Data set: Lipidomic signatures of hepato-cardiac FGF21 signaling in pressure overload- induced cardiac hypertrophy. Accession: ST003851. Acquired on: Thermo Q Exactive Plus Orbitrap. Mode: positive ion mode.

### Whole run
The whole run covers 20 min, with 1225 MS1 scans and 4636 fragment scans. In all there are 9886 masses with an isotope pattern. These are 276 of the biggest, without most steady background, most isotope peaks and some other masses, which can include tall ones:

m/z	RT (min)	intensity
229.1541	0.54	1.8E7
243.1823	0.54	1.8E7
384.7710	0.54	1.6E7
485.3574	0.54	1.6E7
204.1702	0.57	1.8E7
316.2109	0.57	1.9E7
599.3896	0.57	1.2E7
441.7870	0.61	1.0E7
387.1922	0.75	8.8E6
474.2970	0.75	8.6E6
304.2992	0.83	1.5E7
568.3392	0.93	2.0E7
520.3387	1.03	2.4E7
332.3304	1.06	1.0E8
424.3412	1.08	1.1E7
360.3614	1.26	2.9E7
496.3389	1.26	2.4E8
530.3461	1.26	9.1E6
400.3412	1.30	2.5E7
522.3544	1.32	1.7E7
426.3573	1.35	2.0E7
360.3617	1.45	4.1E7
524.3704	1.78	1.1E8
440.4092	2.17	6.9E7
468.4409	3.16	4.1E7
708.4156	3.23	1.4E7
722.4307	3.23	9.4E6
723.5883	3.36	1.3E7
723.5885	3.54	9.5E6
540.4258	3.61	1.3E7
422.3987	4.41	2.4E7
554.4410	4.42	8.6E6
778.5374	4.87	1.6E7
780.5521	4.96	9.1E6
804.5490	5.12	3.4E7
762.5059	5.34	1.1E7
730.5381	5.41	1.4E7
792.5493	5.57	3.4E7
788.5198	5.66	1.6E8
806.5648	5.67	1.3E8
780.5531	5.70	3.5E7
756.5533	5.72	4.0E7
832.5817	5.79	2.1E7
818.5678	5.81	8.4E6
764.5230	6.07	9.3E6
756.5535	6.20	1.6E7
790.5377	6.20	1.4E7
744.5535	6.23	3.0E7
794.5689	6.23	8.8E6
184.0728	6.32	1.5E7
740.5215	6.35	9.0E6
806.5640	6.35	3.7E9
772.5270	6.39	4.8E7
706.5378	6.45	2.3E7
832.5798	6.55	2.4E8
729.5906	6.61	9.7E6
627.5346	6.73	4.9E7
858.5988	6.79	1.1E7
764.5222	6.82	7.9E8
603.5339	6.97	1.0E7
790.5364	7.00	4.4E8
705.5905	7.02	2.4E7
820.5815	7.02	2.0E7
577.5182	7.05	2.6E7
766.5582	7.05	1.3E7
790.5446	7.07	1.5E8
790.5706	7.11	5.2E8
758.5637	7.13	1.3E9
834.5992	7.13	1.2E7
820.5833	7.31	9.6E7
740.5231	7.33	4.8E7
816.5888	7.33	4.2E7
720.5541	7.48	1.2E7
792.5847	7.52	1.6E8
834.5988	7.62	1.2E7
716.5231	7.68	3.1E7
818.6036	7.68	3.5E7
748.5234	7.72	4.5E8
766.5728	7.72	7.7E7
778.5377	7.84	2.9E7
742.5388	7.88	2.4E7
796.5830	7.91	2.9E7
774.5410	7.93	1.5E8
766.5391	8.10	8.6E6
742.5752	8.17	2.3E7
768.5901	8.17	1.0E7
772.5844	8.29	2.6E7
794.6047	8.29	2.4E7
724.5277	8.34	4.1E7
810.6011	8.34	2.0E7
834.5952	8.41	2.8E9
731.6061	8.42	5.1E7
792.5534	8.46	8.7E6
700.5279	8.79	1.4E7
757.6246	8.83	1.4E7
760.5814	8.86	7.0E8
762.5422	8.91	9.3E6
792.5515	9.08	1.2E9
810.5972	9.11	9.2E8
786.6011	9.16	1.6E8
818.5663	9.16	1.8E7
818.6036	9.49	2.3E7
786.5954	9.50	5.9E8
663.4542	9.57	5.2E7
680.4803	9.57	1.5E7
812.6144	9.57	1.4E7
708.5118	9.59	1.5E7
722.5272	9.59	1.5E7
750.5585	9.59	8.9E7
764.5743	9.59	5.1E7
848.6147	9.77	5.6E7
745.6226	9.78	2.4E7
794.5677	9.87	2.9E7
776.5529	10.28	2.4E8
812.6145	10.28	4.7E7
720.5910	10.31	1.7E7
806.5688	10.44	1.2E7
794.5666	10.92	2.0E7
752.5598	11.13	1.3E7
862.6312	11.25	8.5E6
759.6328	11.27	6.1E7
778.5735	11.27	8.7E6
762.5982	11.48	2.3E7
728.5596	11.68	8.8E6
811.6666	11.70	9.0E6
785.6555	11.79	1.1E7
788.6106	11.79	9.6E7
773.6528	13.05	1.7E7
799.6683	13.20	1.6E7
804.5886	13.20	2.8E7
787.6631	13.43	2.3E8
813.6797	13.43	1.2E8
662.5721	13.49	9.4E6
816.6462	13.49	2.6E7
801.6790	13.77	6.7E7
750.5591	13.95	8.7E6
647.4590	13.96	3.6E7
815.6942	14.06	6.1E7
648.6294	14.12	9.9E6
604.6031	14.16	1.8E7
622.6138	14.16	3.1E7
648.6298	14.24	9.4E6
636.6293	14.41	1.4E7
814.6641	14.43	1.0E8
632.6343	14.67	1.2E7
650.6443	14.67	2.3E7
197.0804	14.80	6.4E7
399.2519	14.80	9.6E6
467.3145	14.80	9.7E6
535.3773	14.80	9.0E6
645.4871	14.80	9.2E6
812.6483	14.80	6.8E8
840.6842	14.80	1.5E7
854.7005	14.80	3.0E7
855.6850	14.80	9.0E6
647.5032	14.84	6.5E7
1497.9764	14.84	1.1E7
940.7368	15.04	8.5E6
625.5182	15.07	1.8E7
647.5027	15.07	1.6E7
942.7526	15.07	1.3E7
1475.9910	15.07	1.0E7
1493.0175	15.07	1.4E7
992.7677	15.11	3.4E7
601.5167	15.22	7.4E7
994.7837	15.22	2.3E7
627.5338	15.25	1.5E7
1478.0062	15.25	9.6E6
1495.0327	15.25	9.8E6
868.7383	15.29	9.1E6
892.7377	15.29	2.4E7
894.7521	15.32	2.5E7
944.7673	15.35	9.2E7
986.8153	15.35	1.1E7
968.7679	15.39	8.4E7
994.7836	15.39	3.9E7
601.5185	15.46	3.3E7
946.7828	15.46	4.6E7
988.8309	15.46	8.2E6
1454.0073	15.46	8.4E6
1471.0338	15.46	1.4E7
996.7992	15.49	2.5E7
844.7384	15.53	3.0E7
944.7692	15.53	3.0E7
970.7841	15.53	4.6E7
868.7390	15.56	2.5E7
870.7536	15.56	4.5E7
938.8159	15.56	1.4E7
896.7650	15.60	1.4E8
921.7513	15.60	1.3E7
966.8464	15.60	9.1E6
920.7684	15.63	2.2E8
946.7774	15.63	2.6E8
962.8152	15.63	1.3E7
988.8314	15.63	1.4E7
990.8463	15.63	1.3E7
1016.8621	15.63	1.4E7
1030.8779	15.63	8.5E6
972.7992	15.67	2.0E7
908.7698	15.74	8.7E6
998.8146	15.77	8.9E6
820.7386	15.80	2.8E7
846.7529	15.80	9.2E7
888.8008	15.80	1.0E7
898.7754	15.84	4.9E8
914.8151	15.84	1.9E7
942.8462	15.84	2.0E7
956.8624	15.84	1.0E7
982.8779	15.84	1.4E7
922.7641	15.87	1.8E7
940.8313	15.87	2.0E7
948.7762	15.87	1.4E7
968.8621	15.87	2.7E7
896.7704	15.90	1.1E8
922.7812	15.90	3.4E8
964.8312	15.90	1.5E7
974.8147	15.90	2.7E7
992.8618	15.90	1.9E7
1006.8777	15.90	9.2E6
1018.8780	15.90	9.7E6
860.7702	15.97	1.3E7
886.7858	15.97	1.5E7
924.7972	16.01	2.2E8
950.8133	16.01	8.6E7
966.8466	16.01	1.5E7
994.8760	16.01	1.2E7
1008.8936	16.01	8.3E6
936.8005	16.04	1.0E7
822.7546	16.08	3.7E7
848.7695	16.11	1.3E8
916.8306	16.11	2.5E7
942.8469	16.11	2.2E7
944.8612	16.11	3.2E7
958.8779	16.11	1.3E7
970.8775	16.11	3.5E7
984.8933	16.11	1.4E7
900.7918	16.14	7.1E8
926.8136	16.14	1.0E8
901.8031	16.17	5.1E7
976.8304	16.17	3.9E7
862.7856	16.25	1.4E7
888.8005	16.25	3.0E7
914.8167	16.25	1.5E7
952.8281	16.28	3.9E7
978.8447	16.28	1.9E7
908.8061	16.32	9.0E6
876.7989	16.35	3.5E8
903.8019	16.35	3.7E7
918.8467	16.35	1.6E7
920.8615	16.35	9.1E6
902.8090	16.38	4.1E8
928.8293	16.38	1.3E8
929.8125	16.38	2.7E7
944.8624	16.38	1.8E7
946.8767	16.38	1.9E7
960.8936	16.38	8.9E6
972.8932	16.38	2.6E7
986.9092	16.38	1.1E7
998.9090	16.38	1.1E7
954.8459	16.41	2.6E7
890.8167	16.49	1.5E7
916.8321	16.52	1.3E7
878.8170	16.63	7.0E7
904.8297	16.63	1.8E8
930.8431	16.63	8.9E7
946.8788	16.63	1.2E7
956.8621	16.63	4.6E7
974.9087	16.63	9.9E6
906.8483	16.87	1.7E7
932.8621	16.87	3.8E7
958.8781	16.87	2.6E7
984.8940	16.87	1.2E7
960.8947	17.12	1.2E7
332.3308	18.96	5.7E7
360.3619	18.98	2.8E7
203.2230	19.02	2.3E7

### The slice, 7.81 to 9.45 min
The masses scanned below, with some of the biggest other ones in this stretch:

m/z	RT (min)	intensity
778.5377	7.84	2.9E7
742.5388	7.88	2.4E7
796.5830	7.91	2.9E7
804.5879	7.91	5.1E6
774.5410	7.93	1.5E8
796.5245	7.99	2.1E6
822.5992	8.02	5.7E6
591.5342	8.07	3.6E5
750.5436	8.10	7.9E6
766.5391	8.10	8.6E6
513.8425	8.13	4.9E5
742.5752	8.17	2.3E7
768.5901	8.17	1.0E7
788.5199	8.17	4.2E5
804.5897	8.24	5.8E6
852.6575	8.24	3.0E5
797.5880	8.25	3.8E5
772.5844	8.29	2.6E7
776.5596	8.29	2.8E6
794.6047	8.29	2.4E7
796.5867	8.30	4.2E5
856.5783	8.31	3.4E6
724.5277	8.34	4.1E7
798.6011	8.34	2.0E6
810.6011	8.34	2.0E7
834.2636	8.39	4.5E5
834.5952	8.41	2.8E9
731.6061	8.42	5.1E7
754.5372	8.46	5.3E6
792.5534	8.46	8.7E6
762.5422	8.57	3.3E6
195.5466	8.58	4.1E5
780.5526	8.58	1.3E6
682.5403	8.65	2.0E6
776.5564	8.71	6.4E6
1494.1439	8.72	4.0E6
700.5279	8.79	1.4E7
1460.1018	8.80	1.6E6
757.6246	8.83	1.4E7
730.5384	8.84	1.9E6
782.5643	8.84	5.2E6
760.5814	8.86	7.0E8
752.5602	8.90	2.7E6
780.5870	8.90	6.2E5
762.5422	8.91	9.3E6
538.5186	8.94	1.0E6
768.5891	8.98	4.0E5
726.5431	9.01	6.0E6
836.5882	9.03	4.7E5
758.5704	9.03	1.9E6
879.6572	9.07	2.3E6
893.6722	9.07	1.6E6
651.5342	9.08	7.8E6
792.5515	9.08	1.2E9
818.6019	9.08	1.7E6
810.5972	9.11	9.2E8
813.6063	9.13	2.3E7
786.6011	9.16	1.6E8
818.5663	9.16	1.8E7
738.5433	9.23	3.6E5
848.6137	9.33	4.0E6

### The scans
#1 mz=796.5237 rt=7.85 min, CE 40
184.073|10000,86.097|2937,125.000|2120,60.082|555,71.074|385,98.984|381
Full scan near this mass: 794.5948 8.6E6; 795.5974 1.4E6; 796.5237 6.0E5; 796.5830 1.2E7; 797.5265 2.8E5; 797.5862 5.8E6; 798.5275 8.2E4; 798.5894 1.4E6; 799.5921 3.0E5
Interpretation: Composition C45H76NNaO7P+; not identified further. Class: Glycerophospholipids. Another ion of the same compound would help confirm this.
Peak formulas, by exact mass: 60.082: C3H10N+; 86.097: C5H12N+

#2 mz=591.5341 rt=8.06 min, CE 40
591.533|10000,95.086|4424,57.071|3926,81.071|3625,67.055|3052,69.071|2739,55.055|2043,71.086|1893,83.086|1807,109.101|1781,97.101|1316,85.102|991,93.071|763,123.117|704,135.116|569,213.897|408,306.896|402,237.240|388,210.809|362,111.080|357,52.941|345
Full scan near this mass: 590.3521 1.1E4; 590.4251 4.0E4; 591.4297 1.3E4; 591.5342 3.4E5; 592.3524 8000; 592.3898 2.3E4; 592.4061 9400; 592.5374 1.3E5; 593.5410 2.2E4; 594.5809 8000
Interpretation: C38H71O4+; most likely C38H72O5 as [M+H-H2O]+. No structure assigned. Class: Glycerolipids.
Peak formulas, by exact mass: 55.055: C4H7+; 57.071: C4H9+; 67.055: C5H7+; 69.071: C5H9+; 71.086: C5H11+; 81.071: C6H9+; 83.086: C6H11+; 85.102: C6H13+; 93.071: C7H9+; 95.086: C7H11+; 97.101: C7H13+; 109.101: C8H13+; 111.080: C7H11O+; 123.117: C9H15+; 135.116: C10H15+; 591.533: precursor

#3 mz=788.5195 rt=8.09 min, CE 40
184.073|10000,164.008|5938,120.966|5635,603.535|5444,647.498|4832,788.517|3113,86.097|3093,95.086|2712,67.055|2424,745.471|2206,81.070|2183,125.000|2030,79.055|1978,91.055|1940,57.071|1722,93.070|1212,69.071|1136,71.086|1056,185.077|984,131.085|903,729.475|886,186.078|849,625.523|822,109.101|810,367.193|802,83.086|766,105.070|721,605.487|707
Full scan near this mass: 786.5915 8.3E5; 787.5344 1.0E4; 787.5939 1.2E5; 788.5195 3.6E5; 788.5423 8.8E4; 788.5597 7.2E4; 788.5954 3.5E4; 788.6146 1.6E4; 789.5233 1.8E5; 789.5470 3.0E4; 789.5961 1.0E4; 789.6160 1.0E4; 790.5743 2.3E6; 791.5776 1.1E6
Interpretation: Composition C43H76NNaO8P+; not identified further. Class: Glycerophospholipids. Another ion of the same compound would help confirm this.
Peak formulas, by exact mass: 57.071: C4H9+; 67.055: C5H7+; 69.071: C5H9+; 71.086: C5H11+; 79.055: C6H7+; 81.070: C6H9+; 83.086: C6H11+; 86.097: C5H12N+; 91.055: C7H7+; 93.070: C7H9+; 95.086: C7H11+; 105.070: C8H9+; 109.101: C8H13+; 131.085: C10H11+; 164.008: C2H8NNaO4P+; 367.193: C23H27O4+; 625.523: C41H69O4+; 745.471: C40H69NNaO8P+•; 788.517: precursor

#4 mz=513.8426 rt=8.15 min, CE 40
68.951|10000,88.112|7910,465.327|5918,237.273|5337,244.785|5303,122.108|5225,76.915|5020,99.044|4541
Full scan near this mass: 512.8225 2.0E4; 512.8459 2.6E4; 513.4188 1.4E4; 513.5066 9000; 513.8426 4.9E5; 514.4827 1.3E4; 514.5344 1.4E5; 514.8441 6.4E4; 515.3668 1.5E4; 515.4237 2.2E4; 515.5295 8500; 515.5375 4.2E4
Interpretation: Reads as inorganic or metal-containing ion. A better scan would help confirm this.

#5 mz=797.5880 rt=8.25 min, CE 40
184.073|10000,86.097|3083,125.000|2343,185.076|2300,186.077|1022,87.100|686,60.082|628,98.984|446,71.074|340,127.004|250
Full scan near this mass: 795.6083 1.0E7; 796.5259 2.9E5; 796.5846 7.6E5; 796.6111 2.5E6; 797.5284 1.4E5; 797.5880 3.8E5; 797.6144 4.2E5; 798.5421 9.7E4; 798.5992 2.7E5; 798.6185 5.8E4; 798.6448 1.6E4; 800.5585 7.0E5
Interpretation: Ion formula probably C45H83NO8P+. The spectrum may be mixed.

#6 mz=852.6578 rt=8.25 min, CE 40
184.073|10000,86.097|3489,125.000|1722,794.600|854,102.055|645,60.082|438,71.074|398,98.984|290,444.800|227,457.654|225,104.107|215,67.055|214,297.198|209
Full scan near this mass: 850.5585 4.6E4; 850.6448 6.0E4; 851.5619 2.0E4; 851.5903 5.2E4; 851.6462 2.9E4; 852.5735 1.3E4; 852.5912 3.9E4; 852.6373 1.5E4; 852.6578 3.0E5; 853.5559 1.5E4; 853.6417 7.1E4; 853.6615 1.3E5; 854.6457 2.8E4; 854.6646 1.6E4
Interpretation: By mass alone: 102.055 C4H8NO2+, 86.097 C5H12N+. No confident formula. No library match.

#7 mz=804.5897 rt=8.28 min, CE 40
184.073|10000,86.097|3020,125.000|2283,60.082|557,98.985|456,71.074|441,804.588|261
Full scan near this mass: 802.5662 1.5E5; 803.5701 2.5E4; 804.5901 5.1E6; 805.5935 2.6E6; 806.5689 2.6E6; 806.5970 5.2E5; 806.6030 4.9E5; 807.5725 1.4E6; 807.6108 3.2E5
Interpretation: Ion formula probably C47H83NO7P+.
Peak formulas, by exact mass: 60.082: C3H10N+; 86.097: C5H12N+; 98.985: H4O4P+; 125.000: C2H6O4P+; 184.073: C5H15NO4P+; 804.588: precursor

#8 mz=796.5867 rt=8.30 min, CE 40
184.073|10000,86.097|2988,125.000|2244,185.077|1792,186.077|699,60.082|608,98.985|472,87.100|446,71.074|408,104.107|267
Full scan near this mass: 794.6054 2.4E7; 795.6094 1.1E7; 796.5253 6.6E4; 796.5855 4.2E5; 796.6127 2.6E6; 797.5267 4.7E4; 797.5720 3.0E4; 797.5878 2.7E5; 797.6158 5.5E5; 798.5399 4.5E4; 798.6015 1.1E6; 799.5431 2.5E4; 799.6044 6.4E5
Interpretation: Ion formula probably C45H83NO8P+.
Peak formulas, by exact mass: 60.082: C3H10N+; 86.097: C5H12N+; 98.985: H4O4P+; 125.000: C2H6O4P+; 184.073: C5H15NO4P+

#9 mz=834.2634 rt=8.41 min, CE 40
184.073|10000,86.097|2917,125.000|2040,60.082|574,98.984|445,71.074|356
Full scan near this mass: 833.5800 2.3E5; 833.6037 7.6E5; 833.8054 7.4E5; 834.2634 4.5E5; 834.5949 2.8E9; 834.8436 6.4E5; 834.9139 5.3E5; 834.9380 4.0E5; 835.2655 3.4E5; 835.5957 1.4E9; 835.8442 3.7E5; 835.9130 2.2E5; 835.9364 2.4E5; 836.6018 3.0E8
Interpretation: By mass alone: 86.097 C5H12N+, 60.082 C3H10N+. No confident formula. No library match. The spectrum may be mixed.

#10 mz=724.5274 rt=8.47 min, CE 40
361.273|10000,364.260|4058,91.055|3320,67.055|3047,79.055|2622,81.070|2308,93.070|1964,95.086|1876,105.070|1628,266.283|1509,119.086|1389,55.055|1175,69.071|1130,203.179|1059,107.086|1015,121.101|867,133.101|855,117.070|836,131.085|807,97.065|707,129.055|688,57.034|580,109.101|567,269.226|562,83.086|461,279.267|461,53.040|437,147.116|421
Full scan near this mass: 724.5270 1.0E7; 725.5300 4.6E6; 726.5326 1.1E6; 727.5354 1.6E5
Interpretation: Composition C41H75NO7P+; not identified further. Class: Glycerophospholipids.
Peak formulas, by exact mass: 53.040: C4H5+; 55.055: C4H7+; 57.034: C3H5O+; 67.055: C5H7+; 69.071: C5H9+; 79.055: C6H7+; 81.070: C6H9+; 83.086: C6H11+; 91.055: C7H7+; 93.070: C7H9+; 95.086: C7H11+; 97.065: C6H9O+; 105.070: C8H9+; 107.086: C8H11+; 109.101: C8H13+; 117.070: C9H9+; 119.086: C9H11+; 121.101: C9H13+; 129.055: C6H9O3+; 131.085: C10H11+; 133.101: C10H13+; 147.116: C11H15+; 203.179: C15H23+; 266.283: C18H36N+; 269.226: C20H29+; 279.267: C19H35O+; 361.273: C23H37O3+; 364.260: C18H39NO4P+

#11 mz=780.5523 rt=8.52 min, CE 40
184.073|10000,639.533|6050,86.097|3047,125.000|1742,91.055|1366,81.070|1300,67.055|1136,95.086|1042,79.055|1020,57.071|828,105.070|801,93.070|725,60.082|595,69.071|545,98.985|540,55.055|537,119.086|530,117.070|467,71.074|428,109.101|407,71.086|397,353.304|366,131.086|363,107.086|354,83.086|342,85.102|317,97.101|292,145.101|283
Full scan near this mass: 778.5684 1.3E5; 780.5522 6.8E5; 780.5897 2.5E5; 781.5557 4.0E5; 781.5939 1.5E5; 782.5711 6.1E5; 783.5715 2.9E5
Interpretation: Composition C44H79NO8P+; not identified further. Class: Glycerophospholipids.
Peak formulas, by exact mass: 55.055: C4H7+; 57.071: C4H9+; 60.082: C3H10N+; 67.055: C5H7+; 69.071: C5H9+; 79.055: C6H7+; 81.070: C6H9+; 86.097: C5H12N+; 91.055: C7H7+; 93.070: C7H9+; 95.086: C7H11+; 98.985: H4O4P+; 105.070: C8H9+; 109.101: C8H13+; 117.070: C9H9+; 119.086: C9H11+; 125.000: C2H6O4P+; 184.073: C5H15NO4P+

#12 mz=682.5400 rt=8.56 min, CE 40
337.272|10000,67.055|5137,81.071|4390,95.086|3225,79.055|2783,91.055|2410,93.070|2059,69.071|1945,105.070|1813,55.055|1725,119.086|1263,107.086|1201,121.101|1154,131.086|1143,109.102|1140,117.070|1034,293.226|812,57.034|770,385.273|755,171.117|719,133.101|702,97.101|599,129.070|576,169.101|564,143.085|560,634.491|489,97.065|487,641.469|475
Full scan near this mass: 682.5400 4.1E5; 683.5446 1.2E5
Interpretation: Composition C43H72NO5+; not identified further. Class: Glycerolipids.
Peak formulas, by exact mass: 55.055: C4H7+; 57.034: C3H5O+; 67.055: C5H7+; 69.071: C5H9+; 79.055: C6H7+; 81.071: C6H9+; 91.055: C7H7+; 93.070: C7H9+; 95.086: C7H11+; 97.065: C6H9O+; 97.101: C7H13+; 105.070: C8H9+; 107.086: C8H11+; 109.102: C8H13+; 117.070: C9H9+; 119.086: C9H11+; 121.101: C9H13+; 129.070: C10H9+; 131.086: C10H11+; 133.101: C10H13+; 143.085: C11H11+; 169.101: C13H13+; 171.117: C13H15+; 293.226: C22H29+; 385.273: C25H37O3+

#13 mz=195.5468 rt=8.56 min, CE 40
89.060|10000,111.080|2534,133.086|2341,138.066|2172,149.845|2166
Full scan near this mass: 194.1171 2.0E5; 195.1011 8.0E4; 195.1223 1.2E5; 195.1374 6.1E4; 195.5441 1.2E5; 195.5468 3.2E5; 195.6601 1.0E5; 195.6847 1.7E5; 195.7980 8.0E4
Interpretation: No confident formula. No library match. The spectrum may be mixed.

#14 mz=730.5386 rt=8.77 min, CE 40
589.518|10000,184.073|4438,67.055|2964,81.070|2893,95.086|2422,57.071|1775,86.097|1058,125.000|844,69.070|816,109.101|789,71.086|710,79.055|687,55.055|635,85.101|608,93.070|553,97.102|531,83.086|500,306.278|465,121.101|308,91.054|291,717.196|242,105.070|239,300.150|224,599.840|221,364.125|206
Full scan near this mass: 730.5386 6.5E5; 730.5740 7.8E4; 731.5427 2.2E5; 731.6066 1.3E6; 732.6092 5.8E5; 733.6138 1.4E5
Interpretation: Composition C40H77NO8P+; not identified further. Class: Glycerophospholipids.
Peak formulas, by exact mass: 55.055: C4H7+; 57.071: C4H9+; 67.055: C5H7+; 69.070: C5H9+; 71.086: C5H11+; 79.055: C6H7+; 81.070: C6H9+; 83.086: C6H11+; 85.101: C6H13+; 86.097: C5H12N+; 93.070: C7H9+; 95.086: C7H11+; 97.102: C7H13+; 109.101: C8H13+; 125.000: C2H6O4P+; 184.073: C5H15NO4P+; 589.518: C38H69O4+

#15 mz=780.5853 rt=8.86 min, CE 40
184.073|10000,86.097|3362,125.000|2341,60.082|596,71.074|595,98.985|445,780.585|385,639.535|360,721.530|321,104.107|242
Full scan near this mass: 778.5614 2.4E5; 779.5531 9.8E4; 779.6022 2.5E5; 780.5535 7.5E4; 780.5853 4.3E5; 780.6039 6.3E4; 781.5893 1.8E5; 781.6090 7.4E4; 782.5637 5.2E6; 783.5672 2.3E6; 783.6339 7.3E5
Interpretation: Composition C45H83NO7P+; not identified further. Class: Glycerophospholipids.
Peak formulas, by exact mass: 60.082: C3H10N+; 86.097: C5H12N+; 98.985: H4O4P+; 125.000: C2H6O4P+; 184.073: C5H15NO4P+; 780.585: precursor

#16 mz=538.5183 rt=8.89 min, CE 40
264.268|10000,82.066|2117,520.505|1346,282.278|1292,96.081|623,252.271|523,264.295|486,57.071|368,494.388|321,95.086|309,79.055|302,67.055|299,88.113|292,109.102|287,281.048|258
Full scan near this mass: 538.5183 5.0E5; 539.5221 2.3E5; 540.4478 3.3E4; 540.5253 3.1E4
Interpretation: Level 3: Cer 18:1;O2/16:0 | C34H67NO3 | [M+H]+.
Peak formulas, by exact mass: 82.066: C5H8N+; 96.081: C6H10N+; 252.271: C17H34N+; 264.268: C18H34N+

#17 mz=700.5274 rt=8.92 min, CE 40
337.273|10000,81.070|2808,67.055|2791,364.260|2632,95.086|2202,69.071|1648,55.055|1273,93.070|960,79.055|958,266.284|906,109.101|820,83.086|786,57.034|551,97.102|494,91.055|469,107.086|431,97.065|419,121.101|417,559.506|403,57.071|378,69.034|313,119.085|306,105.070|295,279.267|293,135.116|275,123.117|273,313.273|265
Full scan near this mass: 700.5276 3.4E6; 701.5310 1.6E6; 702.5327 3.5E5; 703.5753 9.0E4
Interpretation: Composition C39H75NO7P+; not identified further. Class: Glycerophospholipids.
Peak formulas, by exact mass: 55.055: C4H7+; 57.034: C3H5O+; 67.055: C5H7+; 69.071: C5H9+; 79.055: C6H7+; 81.070: C6H9+; 83.086: C6H11+; 91.055: C7H7+; 93.070: C7H9+; 95.086: C7H11+; 97.065: C6H9O+; 97.102: C7H13+; 107.086: C8H11+; 109.101: C8H13+; 121.101: C9H13+; 266.284: C18H36N+; 337.273: C21H37O3+; 364.260: C18H39NO4P+

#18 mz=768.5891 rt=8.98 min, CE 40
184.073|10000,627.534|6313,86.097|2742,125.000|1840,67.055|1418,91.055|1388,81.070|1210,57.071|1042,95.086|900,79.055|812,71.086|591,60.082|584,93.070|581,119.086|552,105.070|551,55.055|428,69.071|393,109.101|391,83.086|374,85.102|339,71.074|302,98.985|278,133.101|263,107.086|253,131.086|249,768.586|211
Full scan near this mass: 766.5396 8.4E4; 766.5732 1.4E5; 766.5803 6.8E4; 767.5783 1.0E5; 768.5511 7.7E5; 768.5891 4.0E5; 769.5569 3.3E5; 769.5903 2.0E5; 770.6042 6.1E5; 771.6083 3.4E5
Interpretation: Ion formula probably C44H83NO7P+. Class: Glycerophospholipids. The spectrum may be mixed.
Peak formulas, by exact mass: 55.055: C4H7+; 57.071: C4H9+; 60.082: C3H10N+; 67.055: C5H7+; 71.086: C5H11+; 79.055: C6H7+; 81.070: C6H9+; 86.097: C5H12N+; 91.055: C7H7+; 93.070: C7H9+; 95.086: C7H11+; 105.070: C8H9+; 119.086: C9H11+; 125.000: C2H6O4P+; 184.073: C5H15NO4P+; 627.534: C41H71O4+; 768.586: precursor

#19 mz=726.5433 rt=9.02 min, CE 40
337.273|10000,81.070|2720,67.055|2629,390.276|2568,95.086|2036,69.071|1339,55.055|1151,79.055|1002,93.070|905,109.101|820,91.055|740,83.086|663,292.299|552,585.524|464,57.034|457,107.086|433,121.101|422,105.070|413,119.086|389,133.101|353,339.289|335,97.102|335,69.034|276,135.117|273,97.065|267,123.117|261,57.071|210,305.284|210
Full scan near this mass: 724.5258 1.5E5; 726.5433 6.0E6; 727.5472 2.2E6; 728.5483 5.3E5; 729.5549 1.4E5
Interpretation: Composition C41H77NO7P+; not identified further. Class: Glycerophospholipids.
Peak formulas, by exact mass: 55.055: C4H7+; 57.034: C3H5O+; 67.055: C5H7+; 69.071: C5H9+; 79.055: C6H7+; 81.070: C6H9+; 83.086: C6H11+; 91.055: C7H7+; 93.070: C7H9+; 95.086: C7H11+; 105.070: C8H9+; 107.086: C8H11+; 109.101: C8H13+; 121.101: C9H13+; 292.299: C20H38N+; 337.273: C21H37O3+; 390.276: C20H41NO4P+; 585.524: C39H69O3+

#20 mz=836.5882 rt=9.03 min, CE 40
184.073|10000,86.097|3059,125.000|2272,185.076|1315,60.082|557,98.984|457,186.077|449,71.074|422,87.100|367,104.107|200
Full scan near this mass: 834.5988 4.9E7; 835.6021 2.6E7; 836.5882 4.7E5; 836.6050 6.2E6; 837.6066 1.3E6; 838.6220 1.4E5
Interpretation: By mass alone: 86.097 C5H12N+, 60.082 C3H10N+. No confident formula. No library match. The spectrum may be mixed.

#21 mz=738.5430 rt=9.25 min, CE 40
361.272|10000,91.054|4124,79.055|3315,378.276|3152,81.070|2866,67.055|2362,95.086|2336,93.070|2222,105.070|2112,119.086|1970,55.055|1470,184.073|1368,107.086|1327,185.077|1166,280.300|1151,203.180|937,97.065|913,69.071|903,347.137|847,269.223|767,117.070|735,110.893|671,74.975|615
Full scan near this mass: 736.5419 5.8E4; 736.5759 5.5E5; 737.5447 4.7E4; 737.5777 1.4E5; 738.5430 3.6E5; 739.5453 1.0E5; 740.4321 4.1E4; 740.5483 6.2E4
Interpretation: Composition C42H77NO7P+; not identified further. Class: Glycerophospholipids.
Peak formulas, by exact mass: 55.055: C4H7+; 67.055: C5H7+; 69.071: C5H9+; 79.055: C6H7+; 81.070: C6H9+; 91.054: C7H7+; 93.070: C7H9+; 95.086: C7H11+; 97.065: C6H9O+; 105.070: C8H9+; 107.086: C8H11+; 117.070: C9H9+; 119.086: C9H11+; 184.073: C5H15NO4P+; 203.180: C15H23+; 280.300: C19H38N+; 378.276: C19H41NO4P+

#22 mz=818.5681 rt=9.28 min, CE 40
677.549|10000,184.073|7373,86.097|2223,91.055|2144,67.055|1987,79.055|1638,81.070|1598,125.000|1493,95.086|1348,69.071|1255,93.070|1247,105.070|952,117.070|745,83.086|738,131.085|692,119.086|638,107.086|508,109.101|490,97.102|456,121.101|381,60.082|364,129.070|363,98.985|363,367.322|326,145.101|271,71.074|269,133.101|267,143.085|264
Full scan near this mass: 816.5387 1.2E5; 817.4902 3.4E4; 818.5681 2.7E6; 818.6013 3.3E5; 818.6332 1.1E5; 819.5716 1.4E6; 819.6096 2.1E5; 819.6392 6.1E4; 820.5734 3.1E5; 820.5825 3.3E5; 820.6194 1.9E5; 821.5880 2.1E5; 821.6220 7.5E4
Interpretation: Composition C47H81NO8P+; not identified further. Class: Glycerophospholipids.
Peak formulas, by exact mass: 67.055: C5H7+; 69.071: C5H9+; 79.055: C6H7+; 81.070: C6H9+; 83.086: C6H11+; 86.097: C5H12N+; 91.055: C7H7+; 93.070: C7H9+; 95.086: C7H11+; 97.102: C7H13+; 105.070: C8H9+; 107.086: C8H11+; 109.101: C8H13+; 117.070: C9H9+; 119.086: C9H11+; 125.000: C2H6O4P+; 131.085: C10H11+; 184.073: C5H15NO4P+

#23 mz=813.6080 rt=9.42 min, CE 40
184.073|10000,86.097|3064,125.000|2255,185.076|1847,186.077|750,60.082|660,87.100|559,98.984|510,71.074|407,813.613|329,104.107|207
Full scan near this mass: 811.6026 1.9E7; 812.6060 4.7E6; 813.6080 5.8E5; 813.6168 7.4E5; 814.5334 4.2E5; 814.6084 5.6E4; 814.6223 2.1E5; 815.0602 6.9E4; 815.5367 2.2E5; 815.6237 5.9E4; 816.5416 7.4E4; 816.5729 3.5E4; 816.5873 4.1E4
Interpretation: Composition C43H87N2NaO8P+; not identified further. Another ion of the same compound would help confirm this.
Peak formulas, by exact mass: 60.082: C3H10N+; 86.097: C5H12N+; 813.613: precursor

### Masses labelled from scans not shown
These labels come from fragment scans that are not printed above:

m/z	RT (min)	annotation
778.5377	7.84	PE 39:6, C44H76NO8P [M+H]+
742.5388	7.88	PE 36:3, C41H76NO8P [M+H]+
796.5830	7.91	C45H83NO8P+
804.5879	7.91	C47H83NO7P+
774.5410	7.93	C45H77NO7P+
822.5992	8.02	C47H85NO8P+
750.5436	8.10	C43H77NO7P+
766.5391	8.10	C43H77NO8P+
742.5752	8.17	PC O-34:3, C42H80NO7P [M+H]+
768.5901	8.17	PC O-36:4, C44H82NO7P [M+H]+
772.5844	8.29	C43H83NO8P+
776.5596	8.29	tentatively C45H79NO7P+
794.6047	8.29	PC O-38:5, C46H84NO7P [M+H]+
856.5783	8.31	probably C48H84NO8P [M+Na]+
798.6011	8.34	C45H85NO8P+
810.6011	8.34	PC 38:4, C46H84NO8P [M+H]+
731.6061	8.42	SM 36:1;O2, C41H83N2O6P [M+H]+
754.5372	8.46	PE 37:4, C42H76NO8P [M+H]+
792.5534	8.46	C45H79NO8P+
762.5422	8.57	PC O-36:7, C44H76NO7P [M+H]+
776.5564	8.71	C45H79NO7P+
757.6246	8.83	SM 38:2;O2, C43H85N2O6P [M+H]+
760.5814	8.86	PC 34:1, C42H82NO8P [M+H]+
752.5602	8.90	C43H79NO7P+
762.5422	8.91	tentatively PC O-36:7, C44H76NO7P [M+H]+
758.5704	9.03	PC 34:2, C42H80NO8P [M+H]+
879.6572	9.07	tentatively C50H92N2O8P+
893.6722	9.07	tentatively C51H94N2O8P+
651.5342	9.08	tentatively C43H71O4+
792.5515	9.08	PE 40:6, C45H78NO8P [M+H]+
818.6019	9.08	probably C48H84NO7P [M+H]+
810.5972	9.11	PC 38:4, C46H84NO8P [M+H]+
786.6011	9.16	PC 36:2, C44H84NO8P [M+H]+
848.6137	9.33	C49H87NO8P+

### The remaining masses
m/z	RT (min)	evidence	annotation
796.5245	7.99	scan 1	probably C45H76NNaO7P+
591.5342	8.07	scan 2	probably C38H72O5 [M+H-H2O]+
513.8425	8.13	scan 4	probably an inorganic or metal-containing ion
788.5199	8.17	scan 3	probably C43H76NNaO8P+
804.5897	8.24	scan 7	tentatively C47H83NO7P+
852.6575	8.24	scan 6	unassigned
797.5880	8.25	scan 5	perhaps an isotope peak of C45H83NO8P+
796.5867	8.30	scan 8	tentatively C45H83NO8P+
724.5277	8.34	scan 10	C41H75NO7P+
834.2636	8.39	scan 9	unassigned
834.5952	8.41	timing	probably [M+H]+ of the molecule that gives 856.5783 (C48H84NO8P)
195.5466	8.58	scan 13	unassigned
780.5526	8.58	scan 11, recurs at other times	C44H79NO8P+ (perhaps background, or a peak's tail)
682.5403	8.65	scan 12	C43H72NO5+
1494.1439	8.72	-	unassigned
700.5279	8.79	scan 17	C39H75NO7P+
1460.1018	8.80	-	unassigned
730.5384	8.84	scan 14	C40H77NO8P+
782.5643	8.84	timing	probably [M+Na]+ of the molecule that gives 760.5814 (PC 34:1)
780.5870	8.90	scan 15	C45H83NO7P+
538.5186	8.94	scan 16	Cer 18:1;O2/16:0, C34H67NO3 [M+H]+
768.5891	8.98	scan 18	tentatively C44H83NO7P+ (the spectrum may be mixed)
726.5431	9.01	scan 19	C41H77NO7P+
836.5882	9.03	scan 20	unassigned
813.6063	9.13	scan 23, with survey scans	probably an isotope peak of 810.5972, and not the ion that its scan alone suggests
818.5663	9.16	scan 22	C47H81NO8P+
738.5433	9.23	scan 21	C42H77NO7P+

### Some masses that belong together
- At 8.31 min, 2 masses probably come from one molecule, C48H84NO8P: 856.5783 [M+Na]+ and 834.5952 [M+H]+.
- At 8.86 min, 2 masses probably come from one molecule, PC 34:1 (C42H82NO8P): 760.5814 [M+H]+ and 782.5643 [M+Na]+.